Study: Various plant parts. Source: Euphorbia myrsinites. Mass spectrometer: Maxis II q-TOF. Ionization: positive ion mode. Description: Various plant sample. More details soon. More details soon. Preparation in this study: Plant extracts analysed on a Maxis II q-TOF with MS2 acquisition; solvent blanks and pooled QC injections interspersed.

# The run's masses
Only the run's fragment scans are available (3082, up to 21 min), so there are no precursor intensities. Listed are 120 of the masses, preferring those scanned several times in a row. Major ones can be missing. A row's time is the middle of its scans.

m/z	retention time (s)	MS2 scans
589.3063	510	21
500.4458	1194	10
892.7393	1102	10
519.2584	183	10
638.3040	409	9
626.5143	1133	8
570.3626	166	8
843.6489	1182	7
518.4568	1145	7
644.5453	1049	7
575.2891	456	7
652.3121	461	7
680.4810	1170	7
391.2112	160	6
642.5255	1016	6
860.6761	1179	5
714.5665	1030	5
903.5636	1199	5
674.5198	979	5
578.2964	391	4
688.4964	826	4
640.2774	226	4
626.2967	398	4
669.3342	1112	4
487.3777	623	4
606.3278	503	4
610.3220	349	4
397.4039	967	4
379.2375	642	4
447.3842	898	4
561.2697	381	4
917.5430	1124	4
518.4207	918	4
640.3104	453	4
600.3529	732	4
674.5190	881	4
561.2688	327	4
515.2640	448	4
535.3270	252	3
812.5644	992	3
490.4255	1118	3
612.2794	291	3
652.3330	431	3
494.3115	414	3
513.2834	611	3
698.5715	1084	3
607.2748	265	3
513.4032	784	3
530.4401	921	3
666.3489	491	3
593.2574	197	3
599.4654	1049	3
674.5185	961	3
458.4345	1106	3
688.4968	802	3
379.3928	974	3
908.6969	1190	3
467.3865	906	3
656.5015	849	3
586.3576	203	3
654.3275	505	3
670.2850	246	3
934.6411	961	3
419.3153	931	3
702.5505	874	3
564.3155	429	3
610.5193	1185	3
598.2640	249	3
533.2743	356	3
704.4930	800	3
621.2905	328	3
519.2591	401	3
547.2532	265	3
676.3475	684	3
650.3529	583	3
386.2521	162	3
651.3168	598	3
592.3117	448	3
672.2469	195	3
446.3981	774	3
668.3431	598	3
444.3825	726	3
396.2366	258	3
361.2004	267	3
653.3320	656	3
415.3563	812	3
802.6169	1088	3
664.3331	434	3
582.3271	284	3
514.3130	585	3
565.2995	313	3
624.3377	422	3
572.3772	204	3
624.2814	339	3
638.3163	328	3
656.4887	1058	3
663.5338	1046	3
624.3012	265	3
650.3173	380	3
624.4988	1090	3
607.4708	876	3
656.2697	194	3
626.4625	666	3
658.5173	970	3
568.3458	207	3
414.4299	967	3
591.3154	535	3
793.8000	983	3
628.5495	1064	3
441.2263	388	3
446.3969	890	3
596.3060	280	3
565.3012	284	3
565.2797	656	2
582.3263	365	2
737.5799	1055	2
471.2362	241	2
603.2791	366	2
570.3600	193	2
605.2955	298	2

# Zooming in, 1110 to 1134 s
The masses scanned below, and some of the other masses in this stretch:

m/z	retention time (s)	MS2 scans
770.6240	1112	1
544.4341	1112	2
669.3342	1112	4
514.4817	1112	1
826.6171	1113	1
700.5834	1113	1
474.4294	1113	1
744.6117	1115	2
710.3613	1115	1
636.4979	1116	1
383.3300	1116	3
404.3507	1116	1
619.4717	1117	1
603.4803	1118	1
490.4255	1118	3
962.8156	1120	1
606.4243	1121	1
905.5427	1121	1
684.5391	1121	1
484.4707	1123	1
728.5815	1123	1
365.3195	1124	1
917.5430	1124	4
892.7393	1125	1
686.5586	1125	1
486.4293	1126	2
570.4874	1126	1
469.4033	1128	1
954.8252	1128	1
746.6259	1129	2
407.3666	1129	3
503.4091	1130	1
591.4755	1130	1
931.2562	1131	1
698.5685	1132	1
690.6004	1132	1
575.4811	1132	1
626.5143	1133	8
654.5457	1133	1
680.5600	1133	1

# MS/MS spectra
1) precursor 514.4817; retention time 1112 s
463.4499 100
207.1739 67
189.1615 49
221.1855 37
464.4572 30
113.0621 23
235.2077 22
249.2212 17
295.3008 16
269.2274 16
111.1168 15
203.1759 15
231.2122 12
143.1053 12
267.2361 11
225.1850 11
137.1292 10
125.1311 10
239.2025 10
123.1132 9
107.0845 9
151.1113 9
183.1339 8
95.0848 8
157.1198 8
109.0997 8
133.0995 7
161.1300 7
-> Peaks explained: 249.2212 C17H29O+, 207.1739 C14H23O+, 111.1168 C8H15+. Tentative composition C31H64NO4+.

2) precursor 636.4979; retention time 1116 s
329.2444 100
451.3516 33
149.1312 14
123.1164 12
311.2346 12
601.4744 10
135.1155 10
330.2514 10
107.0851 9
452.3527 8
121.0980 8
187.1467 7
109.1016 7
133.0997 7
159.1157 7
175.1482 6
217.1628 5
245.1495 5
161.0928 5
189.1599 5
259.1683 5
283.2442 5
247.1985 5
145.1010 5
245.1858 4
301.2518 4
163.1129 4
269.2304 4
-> Tentative composition C41H66NO4+. Estimated probability 0.63.

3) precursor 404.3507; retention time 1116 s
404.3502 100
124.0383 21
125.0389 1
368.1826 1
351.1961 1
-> Tentative composition C26H46NO2+. Estimated probability 0.72.
Ranked candidates for C26H45NO2 [M+H]+: 2-octyldodecyl pyridine-3-carboxylate, CCCCCCCCCCC(CCCCCCCC)COC(=O)c1cccnc1 (0.09); 3,7,11,15-tetramethylhexadecyl pyridine-3-carboxylate, CC(C)CCCC(C)CCCC(C)CCCC(C)CCOC(=O)c1cccnc1 (0.05); other (0.86)

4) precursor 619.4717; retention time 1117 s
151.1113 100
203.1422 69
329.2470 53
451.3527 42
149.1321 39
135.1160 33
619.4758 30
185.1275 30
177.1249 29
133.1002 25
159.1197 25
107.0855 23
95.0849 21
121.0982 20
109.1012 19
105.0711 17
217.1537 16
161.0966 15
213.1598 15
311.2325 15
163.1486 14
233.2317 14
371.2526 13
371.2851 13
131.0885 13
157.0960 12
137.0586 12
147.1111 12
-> By mass alone: 151.1113 C10H15O+, 135.1160 C10H15+, 109.1012 C8H13+, 107.0855 C8H11+, 95.0849 C7H11+. Formula: undetermined. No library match.

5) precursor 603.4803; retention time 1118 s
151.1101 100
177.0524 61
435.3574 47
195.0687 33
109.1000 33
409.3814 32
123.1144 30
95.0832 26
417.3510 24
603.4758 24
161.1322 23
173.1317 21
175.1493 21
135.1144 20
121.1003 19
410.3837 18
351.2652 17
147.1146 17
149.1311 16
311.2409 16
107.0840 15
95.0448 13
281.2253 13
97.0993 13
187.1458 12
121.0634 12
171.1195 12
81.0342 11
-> By mass alone: 173.1317 C13H17+, 109.1000 C8H13+. Formula: undetermined. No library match.

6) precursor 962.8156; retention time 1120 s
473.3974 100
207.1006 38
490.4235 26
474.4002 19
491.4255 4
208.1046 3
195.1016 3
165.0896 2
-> C62H108NO6+; most likely C31H52O3 as [2M+NH4]+. No structure assigned. This ion alone may not settle the call. Estimated probability 0.77.

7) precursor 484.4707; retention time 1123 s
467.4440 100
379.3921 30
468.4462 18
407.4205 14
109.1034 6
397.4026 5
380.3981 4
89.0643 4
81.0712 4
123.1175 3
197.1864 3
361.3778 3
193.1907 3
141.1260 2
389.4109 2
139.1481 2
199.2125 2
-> Fragments: 467.4440 C30H59O3+, 379.3921 C26H51O+. C30H62NO3+; most likely C30H58O3 as [M+NH4]+. No structure assigned. Estimated probability 0.93. Class: Fatty Acyls.

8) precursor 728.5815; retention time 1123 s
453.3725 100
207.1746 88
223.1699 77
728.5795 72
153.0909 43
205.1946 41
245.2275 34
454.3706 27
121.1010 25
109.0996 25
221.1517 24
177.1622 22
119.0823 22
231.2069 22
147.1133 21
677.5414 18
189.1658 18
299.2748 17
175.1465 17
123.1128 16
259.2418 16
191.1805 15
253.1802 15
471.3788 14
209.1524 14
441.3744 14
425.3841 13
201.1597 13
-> By mass alone: 153.0909 C9H13O2+. Formula: undetermined. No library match.

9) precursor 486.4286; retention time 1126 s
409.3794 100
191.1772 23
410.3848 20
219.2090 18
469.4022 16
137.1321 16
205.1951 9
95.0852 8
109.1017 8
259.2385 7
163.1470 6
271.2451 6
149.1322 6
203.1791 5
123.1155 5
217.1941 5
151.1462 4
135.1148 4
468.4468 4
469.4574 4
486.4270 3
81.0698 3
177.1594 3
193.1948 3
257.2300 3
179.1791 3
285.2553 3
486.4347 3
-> Assigned ions: 469.4022 C32H53O2+, 409.3794 C30H49+, 219.2090 C16H27+, 205.1951 C15H25+, 137.1321 C10H17+, 95.0852 C7H11+. C32H56NO2+; most likely C32H52O2 as [M+NH4]+. No structure assigned. Estimated probability 0.93. Class: Prenol lipids.
Ranked candidates for C32H52O2 [M+NH4]+: lupeol acetate, C=C(C)C1CCC2(C)CCC3(C)C(CCC4C5(C)CCC(OC(C)=O)C(C)(C)C5CCC43C)C12 (0.19); taraxasterol acetate, C=C1CCC2(C)CCC3(C)C(CCC4C5(C)CCC(OC(C)=O)C(C)(C)C5CCC43C)C2C1C (0.12); Germanicol acetate, CC(=O)OC1CCC2(C)C(CCC3(C)C2CCC2C4=CC(C)(C)CCC4(C)CCC23C)C1(C)C (0.09); other (0.60)

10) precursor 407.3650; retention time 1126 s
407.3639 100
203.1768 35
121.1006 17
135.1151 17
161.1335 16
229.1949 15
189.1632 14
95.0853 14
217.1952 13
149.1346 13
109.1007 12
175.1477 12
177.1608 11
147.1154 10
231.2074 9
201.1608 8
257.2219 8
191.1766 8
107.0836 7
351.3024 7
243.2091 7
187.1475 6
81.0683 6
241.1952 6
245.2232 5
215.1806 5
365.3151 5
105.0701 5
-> Precursor loses C4H8 to 351.3024. Tentative composition C30H47+. A better scan would help confirm this.

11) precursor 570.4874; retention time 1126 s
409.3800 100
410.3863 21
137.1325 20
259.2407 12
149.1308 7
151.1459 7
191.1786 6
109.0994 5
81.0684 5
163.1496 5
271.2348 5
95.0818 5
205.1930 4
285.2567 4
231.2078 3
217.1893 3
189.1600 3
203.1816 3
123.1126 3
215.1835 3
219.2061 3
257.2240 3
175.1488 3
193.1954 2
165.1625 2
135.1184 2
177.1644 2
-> Tentative composition C37H64NO3+. Estimated probability 0.54.

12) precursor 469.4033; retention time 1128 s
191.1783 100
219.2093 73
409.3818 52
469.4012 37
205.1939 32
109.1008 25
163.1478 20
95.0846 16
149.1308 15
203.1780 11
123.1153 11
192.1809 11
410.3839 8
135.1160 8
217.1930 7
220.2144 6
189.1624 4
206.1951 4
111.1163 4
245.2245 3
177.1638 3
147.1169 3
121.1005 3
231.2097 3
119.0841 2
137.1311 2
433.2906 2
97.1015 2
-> Appears at about the same time as scan 9, and together they fit one molecule, C32H52O2, as [M+NH4]+ there and [M+H]+ here. The ion is then C32H53O2+.

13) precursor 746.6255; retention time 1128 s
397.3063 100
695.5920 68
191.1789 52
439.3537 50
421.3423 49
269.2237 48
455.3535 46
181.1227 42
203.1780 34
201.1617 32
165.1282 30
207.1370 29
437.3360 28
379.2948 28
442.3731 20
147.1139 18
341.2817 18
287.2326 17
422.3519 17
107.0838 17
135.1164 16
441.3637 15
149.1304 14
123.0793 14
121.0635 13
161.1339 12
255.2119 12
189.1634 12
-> Assigned product ions: 397.3063 C27H41O2+, 269.2237 C20H29+, 207.1370 C13H19O2+, 203.1780 C15H23+, 201.1617 C15H21+, 191.1789 C14H23+. C46H84NO6+; most likely C46H80O6 as [M+NH4]+. No structure assigned.

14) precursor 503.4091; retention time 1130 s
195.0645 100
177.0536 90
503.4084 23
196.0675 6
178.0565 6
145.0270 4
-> The ion is C32H55O4+. Estimated probability 0.96. Class: Cinnamic acids and derivatives.

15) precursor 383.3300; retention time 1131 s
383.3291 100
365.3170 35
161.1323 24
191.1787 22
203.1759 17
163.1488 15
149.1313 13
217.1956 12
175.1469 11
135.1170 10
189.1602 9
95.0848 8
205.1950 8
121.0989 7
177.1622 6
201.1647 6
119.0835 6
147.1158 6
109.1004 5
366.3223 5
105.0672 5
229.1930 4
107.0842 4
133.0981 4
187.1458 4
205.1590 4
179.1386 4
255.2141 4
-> The ion is C27H43O+. Estimated probability 0.99.

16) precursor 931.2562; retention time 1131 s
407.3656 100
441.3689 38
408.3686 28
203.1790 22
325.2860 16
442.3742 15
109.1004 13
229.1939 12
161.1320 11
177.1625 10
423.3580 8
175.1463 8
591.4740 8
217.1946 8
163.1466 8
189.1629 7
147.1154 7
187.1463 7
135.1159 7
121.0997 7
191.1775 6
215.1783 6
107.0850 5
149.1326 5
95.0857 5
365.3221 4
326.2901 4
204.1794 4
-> By mass alone: 163.1466 C12H19+, 147.1154 C11H15+, 135.1159 C10H15+, 109.1004 C8H13+, 107.0850 C8H11+. Formula: undetermined. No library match.

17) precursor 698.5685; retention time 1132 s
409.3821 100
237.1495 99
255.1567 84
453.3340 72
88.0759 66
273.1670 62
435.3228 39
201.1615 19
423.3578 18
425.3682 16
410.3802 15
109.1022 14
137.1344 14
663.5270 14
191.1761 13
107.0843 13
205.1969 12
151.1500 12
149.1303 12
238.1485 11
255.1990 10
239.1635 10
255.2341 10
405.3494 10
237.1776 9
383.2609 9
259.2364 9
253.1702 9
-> Assigned product ions: 453.3340 C30H45O3+, 423.3578 C30H47O+, 409.3821 C30H49+, 273.1670 C14H25O5+, 255.1567 C14H23O4+, 107.0843 C8H11+. Tentative composition C44H76NO5+. Estimated probability 0.57.

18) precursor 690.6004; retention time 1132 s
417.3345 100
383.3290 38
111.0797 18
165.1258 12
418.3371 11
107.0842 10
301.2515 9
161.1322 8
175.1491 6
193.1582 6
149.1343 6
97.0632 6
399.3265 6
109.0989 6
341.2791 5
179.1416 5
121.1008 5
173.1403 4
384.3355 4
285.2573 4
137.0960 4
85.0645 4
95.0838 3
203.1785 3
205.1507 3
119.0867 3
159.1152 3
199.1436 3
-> Tentative composition C43H80NO5+.

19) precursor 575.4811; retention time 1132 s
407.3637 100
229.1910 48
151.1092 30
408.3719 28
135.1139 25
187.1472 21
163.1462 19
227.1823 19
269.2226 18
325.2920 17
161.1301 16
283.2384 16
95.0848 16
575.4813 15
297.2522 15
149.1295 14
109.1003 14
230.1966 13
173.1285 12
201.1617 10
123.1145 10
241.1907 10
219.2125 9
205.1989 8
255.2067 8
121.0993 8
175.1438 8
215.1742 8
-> Tentative composition C40H63O2+. A better scan would help confirm this. Much of the strong signal is not assigned to this ion.

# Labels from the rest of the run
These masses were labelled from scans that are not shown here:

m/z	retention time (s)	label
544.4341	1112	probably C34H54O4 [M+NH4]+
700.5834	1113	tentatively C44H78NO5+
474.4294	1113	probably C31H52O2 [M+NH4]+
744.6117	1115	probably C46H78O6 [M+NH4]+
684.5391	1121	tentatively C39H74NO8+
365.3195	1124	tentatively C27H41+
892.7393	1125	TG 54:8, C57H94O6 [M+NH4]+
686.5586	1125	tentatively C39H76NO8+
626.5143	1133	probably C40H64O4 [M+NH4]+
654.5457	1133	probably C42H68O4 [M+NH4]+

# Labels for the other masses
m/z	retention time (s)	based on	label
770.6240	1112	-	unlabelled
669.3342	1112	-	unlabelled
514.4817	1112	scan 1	tentatively C31H64NO4+
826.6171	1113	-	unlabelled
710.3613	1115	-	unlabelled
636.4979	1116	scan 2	tentatively C41H66NO4+
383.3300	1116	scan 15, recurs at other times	C27H43O+ (perhaps background, or a peak's tail)
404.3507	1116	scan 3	tentatively C26H46NO2+
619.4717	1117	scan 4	unlabelled
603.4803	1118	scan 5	unlabelled
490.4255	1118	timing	probably [M+NH4]+ of the molecule that gives 962.8156 (C31H52O3)
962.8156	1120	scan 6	probably C31H52O3 [2M+NH4]+
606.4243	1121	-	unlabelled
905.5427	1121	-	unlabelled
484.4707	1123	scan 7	probably C30H58O3 [M+NH4]+
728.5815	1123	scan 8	unlabelled
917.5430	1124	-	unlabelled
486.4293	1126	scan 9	probably C32H52O2 [M+NH4]+
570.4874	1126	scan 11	tentatively C37H64NO3+
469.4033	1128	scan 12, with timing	probably [M+H]+ of the molecule that gives 486.4293 (C32H52O2)
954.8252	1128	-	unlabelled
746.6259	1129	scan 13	probably C46H80O6 [M+NH4]+
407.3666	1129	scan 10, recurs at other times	tentatively C30H47+ (perhaps background, or a peak's tail)
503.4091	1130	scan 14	C32H55O4+
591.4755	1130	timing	probably [M+H-H2O]+ of the molecule that gives 626.5143 (C40H64O4)
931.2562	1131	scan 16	unlabelled
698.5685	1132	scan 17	tentatively C44H76NO5+
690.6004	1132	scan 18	tentatively C43H80NO5+
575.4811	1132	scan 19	tentatively C40H63O2+ (the spectrum may be mixed)
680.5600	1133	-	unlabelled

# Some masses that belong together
- At 1120 s, 2 masses probably come from one molecule, C31H52O3: 962.8156 [2M+NH4]+ and 490.4255 [M+NH4]+.
- At 1126 s, 2 masses probably come from one molecule, C32H52O2: 486.4293 [M+NH4]+ and 469.4033 [M+H]+.
- At 1133 s, 2 masses probably come from one molecule, C40H64O4: 626.5143 [M+NH4]+ and 591.4755 [M+H-H2O]+.